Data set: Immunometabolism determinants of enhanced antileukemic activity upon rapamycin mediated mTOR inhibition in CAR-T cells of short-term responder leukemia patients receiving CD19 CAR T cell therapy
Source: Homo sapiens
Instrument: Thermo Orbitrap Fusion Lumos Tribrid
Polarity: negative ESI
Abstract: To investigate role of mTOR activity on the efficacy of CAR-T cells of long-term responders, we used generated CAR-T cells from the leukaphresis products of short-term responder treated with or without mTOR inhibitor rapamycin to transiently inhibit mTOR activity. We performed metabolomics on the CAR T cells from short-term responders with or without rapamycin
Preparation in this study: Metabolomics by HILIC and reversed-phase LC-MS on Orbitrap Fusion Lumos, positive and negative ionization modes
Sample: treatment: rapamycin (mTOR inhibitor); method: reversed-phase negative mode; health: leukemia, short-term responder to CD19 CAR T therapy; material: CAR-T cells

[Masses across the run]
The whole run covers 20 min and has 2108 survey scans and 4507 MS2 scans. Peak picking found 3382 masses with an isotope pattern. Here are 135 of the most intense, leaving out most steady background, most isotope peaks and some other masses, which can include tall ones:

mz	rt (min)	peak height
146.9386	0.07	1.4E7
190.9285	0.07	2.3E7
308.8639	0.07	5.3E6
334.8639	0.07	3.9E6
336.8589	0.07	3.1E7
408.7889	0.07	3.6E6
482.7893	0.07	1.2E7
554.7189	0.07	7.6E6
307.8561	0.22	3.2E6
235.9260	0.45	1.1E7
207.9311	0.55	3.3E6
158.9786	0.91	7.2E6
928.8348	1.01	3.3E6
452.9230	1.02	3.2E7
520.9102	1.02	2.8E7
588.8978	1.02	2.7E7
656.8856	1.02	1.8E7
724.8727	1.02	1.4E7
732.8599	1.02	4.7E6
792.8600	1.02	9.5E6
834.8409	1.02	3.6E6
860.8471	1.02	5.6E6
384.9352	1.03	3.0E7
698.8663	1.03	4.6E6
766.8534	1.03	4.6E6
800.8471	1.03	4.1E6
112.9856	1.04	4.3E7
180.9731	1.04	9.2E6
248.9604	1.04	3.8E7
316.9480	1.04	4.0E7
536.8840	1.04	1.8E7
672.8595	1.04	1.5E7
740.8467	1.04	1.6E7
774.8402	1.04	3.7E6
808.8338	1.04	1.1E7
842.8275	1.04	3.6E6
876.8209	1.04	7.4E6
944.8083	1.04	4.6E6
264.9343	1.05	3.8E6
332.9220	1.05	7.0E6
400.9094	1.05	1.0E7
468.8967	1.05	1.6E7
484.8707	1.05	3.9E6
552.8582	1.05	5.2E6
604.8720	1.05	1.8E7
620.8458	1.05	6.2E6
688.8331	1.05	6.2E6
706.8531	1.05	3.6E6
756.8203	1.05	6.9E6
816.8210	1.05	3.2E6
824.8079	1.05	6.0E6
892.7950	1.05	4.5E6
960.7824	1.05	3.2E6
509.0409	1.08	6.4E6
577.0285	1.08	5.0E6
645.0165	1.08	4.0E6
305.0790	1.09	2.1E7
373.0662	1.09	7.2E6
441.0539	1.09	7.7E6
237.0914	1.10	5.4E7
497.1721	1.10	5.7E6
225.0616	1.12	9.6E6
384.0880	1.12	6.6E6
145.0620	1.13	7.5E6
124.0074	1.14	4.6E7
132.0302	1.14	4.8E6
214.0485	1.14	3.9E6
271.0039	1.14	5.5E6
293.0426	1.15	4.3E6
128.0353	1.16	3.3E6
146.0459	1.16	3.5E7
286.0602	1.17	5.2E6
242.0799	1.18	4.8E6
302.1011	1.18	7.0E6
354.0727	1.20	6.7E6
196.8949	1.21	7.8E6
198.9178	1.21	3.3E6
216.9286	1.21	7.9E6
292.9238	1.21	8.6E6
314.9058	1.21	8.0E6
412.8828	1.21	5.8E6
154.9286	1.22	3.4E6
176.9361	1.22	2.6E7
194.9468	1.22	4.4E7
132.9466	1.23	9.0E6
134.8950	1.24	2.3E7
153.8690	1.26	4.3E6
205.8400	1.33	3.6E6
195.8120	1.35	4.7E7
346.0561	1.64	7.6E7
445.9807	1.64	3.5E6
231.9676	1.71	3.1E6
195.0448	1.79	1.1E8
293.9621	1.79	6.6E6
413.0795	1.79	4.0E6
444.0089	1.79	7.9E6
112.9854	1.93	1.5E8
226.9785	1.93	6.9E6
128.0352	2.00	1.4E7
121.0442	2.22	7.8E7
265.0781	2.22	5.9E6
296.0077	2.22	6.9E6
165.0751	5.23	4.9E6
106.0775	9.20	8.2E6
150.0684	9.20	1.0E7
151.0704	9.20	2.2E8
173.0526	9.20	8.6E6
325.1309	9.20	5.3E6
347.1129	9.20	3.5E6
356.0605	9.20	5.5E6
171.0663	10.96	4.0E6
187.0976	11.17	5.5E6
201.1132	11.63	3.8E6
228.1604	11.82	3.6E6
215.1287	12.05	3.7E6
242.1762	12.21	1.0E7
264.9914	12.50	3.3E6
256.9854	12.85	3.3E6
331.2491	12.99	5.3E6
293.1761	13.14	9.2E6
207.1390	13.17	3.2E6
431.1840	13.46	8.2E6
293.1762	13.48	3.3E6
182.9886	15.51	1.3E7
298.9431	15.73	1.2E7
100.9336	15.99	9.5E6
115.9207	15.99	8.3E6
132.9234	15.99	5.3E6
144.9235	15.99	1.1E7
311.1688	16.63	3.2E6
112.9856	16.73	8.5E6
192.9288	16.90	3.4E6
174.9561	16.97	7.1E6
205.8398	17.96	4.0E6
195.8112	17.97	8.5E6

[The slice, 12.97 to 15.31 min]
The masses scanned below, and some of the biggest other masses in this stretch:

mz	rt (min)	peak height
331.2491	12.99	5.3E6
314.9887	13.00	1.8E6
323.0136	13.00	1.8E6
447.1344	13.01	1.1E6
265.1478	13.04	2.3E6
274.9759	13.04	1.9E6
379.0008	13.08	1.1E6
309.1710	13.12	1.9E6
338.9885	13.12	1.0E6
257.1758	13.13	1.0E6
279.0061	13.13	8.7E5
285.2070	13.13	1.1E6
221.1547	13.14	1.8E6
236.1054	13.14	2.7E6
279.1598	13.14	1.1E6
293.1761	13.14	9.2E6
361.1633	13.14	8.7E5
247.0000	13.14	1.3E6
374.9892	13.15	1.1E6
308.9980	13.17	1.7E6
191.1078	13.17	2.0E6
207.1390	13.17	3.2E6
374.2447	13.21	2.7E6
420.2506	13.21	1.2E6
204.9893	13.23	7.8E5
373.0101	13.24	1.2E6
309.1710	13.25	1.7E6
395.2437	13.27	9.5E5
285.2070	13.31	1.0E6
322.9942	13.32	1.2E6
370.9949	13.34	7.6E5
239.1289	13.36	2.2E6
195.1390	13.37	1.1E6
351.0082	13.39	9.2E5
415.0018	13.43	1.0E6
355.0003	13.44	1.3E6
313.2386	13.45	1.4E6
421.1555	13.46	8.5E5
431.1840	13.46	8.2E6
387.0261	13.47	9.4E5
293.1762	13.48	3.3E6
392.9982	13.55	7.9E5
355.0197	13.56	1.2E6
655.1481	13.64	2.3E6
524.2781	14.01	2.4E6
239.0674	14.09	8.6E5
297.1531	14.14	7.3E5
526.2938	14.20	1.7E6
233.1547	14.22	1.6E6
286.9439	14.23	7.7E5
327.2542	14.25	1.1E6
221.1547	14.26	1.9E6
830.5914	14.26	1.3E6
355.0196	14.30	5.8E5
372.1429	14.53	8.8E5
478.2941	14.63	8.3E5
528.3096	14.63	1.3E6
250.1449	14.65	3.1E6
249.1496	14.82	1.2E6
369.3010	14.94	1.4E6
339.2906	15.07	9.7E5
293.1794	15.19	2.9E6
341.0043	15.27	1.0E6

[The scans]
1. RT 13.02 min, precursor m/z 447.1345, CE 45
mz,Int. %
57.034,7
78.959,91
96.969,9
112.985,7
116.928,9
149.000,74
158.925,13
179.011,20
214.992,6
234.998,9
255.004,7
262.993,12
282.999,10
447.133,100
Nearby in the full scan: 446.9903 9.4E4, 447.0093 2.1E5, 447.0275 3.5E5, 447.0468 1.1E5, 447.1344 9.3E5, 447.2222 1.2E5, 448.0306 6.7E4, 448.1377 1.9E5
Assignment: No confident match or formula. The spectrum may be mixed.

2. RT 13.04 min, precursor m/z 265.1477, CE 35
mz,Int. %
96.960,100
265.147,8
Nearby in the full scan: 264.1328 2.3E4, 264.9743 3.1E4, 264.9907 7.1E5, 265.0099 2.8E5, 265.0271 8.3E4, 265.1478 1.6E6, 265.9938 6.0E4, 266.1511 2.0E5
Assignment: Likely Dodecyl sulfate, CCCCCCCCCCCCOS(=O)(=O)O or a close isomer (C12H26O4S, [M-H]-). Class: Organic sulfuric acids and derivatives.
Annotated peaks: 265.147: C12H25O4S- precursor | 96.960: HO4S-

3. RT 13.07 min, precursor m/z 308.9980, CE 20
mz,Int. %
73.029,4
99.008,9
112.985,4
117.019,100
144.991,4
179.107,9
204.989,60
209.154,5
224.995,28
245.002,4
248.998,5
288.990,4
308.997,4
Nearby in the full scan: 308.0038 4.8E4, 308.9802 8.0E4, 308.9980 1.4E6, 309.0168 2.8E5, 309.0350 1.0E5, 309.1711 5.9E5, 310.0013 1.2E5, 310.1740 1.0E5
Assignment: Unassigned.

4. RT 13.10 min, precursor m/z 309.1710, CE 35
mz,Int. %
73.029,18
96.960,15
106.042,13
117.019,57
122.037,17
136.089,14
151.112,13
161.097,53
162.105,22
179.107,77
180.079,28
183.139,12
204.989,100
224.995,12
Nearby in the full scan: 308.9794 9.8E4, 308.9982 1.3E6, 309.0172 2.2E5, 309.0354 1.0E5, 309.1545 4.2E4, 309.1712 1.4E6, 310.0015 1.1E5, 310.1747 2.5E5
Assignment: Likely formula C17H26O5 ([M-H]-, ion C17H25O5-). The spectrum may be mixed.
Annotated peaks: 183.139: C11H19O2- | 180.079: C10H12O3-• | 179.107: C11H15O2- | 162.105: C11H14O-• | 161.097: C11H13O- | 151.112: C10H15O- | 136.089: C9H12O-• | 122.037: C7H6O2-• | 117.019: C4H5O4- | 106.042: C7H6O-• | 73.029: C3H5O2-

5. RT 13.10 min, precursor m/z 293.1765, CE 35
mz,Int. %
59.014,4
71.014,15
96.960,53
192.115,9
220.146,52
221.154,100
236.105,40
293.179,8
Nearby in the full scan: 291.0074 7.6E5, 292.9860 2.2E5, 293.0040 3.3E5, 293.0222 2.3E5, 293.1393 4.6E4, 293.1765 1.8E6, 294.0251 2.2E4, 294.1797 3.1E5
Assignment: [M-H]- of C17H26O4; best candidate, uncertain: CC(C)(C)C1=CC(O)(CCC(=O)O)C=C(C(C)(C)C)C1=O. A better scan would help confirm this.
Annotated peaks: 236.105: C13H16O4-• | 221.154: C14H21O2- | 220.146: C14H20O2-• | 71.014: C3H3O2- | 59.014: C2H3O2-
Chance of each structure for C17H26O4 [M-H]-: CC(C)(C)C1=CC(O)(CCC(=O)O)C=C(C(C)(C)C)C1=O 0.64 | 2-(3,5-ditert-butyl-4-hydroxyphenoxy)propanoic acid, CC(Oc1cc(C(C)(C)C)c(O)c(C(C)(C)C)c1)C(=O)O 0.09 | not listed 0.27

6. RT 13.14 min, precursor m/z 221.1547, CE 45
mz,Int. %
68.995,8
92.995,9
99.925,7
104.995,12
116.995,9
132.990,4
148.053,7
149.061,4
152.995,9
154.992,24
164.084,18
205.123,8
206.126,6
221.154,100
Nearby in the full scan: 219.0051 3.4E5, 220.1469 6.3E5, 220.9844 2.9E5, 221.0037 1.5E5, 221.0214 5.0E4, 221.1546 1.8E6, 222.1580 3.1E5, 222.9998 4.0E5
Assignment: Likely formula C14H22O2 ([M-H]-, ion C14H21O2-).

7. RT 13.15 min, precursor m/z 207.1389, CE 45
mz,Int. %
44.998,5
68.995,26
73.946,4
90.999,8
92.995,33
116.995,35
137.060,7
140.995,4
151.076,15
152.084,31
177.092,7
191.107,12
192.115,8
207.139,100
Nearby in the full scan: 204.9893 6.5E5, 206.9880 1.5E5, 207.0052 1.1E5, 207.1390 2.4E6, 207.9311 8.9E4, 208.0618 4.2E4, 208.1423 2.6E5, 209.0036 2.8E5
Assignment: Likely formula C13H20O2 ([M-H]-, ion C13H19O2-).

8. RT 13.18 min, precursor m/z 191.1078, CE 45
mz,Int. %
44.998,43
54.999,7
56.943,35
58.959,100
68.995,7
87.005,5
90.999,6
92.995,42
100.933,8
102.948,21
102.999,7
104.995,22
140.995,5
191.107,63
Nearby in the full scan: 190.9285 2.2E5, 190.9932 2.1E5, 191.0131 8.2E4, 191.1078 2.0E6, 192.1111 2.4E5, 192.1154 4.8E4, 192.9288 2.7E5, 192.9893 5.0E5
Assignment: Comes out with scan 7, which has this ion among its fragments, so it may be a piece broken off in the ion source. From this scan alone: Ion formula probably C12H15O2-. Much of the strong signal is not assigned to this ion.

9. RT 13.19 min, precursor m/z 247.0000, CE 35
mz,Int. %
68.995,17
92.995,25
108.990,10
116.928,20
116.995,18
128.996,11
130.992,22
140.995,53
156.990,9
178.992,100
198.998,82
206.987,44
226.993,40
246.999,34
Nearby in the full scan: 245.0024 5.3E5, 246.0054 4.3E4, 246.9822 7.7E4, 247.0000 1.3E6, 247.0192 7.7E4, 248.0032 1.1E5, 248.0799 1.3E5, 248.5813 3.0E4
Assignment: Likely formula C8H3F7O ([M-H]-, ion C8H2F7O-).
Annotated peaks: 246.999: C8H2F7O- precursor | 226.993: C8HF6O- | 178.992: C7F5- | 116.995: C5F3- | 108.990: C3F3O- | 92.995: C3F3- | 68.995: CF3-
Chance of each structure for C8H3F7O [M-H]-: 4-fluoro-3,5-bis(trifluoromethyl)phenol, Oc1cc(C(F)(F)F)c(F)c(C(F)(F)F)c1 0.10 | 2-fluoro-3,5-bis(trifluoromethyl)phenol, Oc1cc(C(F)(F)F)cc(C(F)(F)F)c1F 0.08 | 3-fluoro-4,5-bis(trifluoromethyl)phenol, Oc1cc(F)c(C(F)(F)F)c(C(F)(F)F)c1 0.07 | 2-fluoro-3,4-bis(trifluoromethyl)phenol, Oc1ccc(C(F)(F)F)c(C(F)(F)F)c1F 0.04 | 3-fluoro-2,5-bis(trifluoromethyl)phenol, Oc1cc(C(F)(F)F)cc(F)c1C(F)(F)F 0.04 | not listed 0.67

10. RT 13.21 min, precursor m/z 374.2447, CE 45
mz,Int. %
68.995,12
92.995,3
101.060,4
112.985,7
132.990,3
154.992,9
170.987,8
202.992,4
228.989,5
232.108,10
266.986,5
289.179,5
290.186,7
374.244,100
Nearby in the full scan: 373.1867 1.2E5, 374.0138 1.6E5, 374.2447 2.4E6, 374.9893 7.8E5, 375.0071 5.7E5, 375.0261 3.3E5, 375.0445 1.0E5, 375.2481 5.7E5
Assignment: Ion formula probably C21H32N3O3-.

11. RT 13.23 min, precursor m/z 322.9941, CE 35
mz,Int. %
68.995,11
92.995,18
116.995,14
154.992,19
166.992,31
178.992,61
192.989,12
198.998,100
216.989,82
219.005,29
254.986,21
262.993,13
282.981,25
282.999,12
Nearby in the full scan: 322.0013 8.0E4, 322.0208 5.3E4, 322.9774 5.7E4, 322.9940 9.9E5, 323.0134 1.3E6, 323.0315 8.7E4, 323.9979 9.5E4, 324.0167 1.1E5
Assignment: Unassigned. The spectrum may be mixed.

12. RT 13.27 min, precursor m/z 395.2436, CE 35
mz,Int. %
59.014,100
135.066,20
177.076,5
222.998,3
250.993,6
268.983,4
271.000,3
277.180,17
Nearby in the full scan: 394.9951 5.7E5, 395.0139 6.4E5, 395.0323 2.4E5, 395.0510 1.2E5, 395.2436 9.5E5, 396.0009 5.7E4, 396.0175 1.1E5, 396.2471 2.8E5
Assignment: Tentative formulas, best first: C22H35O6- 0.68. If right, neutral C22H36O6, [M-H]-. Under C22H35O6-: peaks explained: 277.180 C17H25O3-, 177.076 C7H13O5-, 135.066 C5H11O4-, 59.014 C2H3O2-. The spectrum may be mixed.

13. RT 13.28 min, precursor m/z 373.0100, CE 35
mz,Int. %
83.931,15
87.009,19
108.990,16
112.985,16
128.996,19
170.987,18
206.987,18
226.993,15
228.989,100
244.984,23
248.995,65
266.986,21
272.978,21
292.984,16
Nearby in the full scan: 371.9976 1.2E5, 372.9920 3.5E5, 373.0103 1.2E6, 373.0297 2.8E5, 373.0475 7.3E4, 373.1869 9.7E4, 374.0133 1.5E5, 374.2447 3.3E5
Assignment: Reads as metal adduct ion.

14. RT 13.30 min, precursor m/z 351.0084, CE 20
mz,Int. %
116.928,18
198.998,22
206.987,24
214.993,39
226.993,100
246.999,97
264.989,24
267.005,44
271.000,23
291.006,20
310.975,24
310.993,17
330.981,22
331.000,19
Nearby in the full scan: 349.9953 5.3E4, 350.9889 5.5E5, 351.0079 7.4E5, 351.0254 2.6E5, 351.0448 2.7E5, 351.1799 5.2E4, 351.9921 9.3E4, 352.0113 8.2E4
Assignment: Not annotated. The spectrum may be mixed.

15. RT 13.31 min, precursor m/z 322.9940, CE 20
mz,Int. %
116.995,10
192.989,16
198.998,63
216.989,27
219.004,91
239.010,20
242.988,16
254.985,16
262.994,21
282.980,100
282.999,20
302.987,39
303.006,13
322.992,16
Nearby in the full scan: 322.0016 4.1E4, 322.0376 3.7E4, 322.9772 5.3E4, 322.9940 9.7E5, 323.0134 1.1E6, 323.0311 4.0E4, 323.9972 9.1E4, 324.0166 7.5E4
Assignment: Losses from the precursor: HF to 302.987. The spectrum may be mixed.

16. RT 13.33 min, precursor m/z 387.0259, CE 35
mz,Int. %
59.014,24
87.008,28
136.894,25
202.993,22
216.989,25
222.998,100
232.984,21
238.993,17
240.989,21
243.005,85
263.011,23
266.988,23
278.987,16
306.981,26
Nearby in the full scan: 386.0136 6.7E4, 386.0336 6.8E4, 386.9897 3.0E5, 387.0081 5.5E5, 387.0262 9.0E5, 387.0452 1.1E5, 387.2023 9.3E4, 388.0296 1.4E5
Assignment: Unassigned. The spectrum may be mixed.

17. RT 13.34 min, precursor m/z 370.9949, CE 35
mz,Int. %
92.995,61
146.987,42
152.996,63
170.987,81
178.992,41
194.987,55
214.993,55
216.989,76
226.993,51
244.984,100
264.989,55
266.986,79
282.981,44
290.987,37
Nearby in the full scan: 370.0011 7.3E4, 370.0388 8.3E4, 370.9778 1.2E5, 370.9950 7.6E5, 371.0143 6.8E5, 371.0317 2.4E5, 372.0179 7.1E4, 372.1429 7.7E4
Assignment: No confident match or formula. The spectrum may be mixed.

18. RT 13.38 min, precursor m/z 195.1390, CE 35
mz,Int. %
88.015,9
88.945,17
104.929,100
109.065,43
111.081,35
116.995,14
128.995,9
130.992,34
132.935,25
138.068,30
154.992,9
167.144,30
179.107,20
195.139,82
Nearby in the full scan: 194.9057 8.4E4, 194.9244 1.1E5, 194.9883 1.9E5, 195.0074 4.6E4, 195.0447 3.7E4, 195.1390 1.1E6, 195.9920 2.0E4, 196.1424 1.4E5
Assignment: Likely formula C12H20O2 ([M-H]-, ion C12H19O2-).

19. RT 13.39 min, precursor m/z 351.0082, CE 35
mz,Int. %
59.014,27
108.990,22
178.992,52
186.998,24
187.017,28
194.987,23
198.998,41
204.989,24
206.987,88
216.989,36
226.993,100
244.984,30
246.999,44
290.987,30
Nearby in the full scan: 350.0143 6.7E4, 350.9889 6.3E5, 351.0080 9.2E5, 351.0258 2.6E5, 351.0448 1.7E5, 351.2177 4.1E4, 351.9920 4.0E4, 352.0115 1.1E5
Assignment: Losses from the precursor: C2H4O2 to 290.987. The spectrum may be mixed.

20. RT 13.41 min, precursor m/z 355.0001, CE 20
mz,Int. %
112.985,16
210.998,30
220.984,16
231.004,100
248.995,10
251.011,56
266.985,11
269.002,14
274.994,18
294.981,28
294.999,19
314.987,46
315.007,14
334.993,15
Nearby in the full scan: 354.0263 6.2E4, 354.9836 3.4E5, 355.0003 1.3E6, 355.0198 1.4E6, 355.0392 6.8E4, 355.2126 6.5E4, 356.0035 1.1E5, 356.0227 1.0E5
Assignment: Reads as metal adduct ion. The spectrum may be mixed.

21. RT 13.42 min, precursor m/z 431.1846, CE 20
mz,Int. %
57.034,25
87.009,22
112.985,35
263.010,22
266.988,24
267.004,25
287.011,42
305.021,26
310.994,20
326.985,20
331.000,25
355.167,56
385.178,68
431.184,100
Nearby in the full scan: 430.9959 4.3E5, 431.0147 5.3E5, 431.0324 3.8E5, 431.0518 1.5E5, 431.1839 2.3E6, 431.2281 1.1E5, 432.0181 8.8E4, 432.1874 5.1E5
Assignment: Losses from the precursor: CH2O2 to 385.178.

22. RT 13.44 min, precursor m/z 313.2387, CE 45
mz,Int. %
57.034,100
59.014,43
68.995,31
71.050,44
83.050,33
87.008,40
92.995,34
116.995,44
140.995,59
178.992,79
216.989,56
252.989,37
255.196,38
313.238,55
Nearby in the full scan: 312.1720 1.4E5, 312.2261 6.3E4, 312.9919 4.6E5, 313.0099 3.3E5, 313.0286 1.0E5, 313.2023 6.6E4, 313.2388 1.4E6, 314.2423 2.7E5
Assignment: Likely formula C18H34O4 ([M-H]-, ion C18H33O4-). Much of the strong signal is not assigned to this ion.

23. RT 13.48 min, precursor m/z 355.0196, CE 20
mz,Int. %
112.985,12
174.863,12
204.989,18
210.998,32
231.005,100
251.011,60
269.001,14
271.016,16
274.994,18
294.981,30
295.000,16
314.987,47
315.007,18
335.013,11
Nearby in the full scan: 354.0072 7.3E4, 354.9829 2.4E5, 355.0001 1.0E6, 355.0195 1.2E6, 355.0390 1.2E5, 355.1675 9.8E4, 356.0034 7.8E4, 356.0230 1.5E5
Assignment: No annotation. The spectrum may be mixed.

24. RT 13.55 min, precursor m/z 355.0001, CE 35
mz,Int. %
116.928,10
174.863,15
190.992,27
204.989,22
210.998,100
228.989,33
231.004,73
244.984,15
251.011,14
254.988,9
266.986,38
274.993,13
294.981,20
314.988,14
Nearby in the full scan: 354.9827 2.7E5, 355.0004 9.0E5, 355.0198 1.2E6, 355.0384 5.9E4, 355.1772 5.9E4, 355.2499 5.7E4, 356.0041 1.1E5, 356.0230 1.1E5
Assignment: Not annotated. The spectrum may be mixed.

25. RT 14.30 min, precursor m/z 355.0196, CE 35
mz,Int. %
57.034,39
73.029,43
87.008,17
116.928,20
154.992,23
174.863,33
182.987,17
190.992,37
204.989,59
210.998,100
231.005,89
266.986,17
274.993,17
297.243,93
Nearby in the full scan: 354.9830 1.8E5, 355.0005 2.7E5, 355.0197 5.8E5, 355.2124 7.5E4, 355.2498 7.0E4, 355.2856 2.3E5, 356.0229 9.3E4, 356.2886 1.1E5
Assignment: No annotation. The spectrum may be mixed.

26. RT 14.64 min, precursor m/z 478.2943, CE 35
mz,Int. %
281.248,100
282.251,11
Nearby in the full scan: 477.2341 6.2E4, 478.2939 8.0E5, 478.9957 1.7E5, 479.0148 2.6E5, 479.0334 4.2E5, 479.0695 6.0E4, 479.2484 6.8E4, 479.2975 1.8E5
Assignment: A weak lead: LPE 18:1, C23H46NO7P, [M-H]-. The spectrum may be mixed.
Annotated peaks: 281.248: C18H33O2-

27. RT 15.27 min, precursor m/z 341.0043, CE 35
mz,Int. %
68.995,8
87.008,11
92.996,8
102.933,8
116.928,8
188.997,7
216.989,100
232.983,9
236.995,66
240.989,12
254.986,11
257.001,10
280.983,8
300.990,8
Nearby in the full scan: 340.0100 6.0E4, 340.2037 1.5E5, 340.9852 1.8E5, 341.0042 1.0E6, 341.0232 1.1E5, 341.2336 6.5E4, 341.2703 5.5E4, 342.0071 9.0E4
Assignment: Not annotated.

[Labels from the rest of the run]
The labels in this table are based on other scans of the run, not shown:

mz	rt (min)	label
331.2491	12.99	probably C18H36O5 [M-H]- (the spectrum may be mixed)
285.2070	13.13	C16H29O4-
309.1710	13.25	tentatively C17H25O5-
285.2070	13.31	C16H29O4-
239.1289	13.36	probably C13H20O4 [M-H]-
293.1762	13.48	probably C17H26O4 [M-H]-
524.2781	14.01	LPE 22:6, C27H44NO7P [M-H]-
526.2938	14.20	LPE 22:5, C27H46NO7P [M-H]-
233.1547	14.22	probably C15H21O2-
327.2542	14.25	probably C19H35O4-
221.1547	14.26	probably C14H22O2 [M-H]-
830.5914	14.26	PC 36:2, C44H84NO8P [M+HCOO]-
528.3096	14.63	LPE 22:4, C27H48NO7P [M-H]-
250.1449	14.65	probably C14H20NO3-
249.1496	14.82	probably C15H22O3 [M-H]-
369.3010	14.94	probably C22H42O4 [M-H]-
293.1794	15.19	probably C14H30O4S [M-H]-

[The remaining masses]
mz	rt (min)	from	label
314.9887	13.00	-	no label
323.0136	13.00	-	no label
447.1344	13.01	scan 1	no label
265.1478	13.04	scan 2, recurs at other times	likely Dodecyl sulfate or an isomer, C12H26O4S [M-H]-, usually a lab contaminant (perhaps background, or a peak's tail)
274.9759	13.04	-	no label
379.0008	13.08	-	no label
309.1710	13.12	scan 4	probably C17H26O5 [M-H]- (the spectrum may be mixed)
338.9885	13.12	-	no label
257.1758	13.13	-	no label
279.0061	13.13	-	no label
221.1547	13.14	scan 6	probably C14H22O2 [M-H]-
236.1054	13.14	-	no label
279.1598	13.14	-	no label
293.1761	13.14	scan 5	tentatively CC(C)(C)C1=CC(O)(CCC(=O)O)C=C(C(C)(C)C)C1=O, C17H26O4 [M-H]-, usually a lab contaminant
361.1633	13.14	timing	probably [M-H+HCOONa]- of the molecule that gives 293.1761 (tentatively CC(C)(C)C1=CC(O)(CCC(=O)O)C=C(C(C)(C)C)C1=O), usually a lab contaminant
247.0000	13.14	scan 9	probably C8H3F7O [M-H]-
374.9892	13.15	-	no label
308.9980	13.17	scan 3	no label
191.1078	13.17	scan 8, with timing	C12H15O2-, probably an in-source fragment of the molecule that gives 207.1390 (C13H20O2)
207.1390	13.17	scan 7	probably C13H20O2 [M-H]-
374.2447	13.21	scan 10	tentatively C21H32N3O3-
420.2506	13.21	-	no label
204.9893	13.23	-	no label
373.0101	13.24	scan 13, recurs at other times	probably a metal adduct ion (perhaps background, or a peak's tail)
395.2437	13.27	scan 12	no label
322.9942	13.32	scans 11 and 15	no label
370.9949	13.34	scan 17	no label
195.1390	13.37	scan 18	probably C12H20O2 [M-H]-
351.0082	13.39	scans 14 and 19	no label
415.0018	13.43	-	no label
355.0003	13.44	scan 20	probably a metal adduct ion
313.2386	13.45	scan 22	probably C18H34O4 [M-H]- (the spectrum may be mixed)
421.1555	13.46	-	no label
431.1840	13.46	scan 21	no label
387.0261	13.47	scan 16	no label
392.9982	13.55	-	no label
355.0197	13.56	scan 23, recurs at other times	no label (perhaps background, or a peak's tail)
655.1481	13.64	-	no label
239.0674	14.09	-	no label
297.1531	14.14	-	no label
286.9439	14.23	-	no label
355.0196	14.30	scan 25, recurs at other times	no label (perhaps background, or a peak's tail)
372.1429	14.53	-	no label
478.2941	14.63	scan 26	tentatively LPE 18:1, C23H46NO7P [M-H]- (the spectrum may be mixed)
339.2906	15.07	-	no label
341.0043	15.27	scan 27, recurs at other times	no label (perhaps background, or a peak's tail)

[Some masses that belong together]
- At 13.14 min, 2 masses probably come from one molecule, tentatively CC(C)(C)C1=CC(O)(CCC(=O)O)C=C(C(C)(C)C)C1=O (C17H26O4), usually a lab contaminant: 293.1761 [M-H]- and 361.1633 [M-H+HCOONa]-.
- At 13.17 min, 2 masses probably come from one molecule, C13H20O2: 207.1390 [M-H]- and 191.1078 fragment.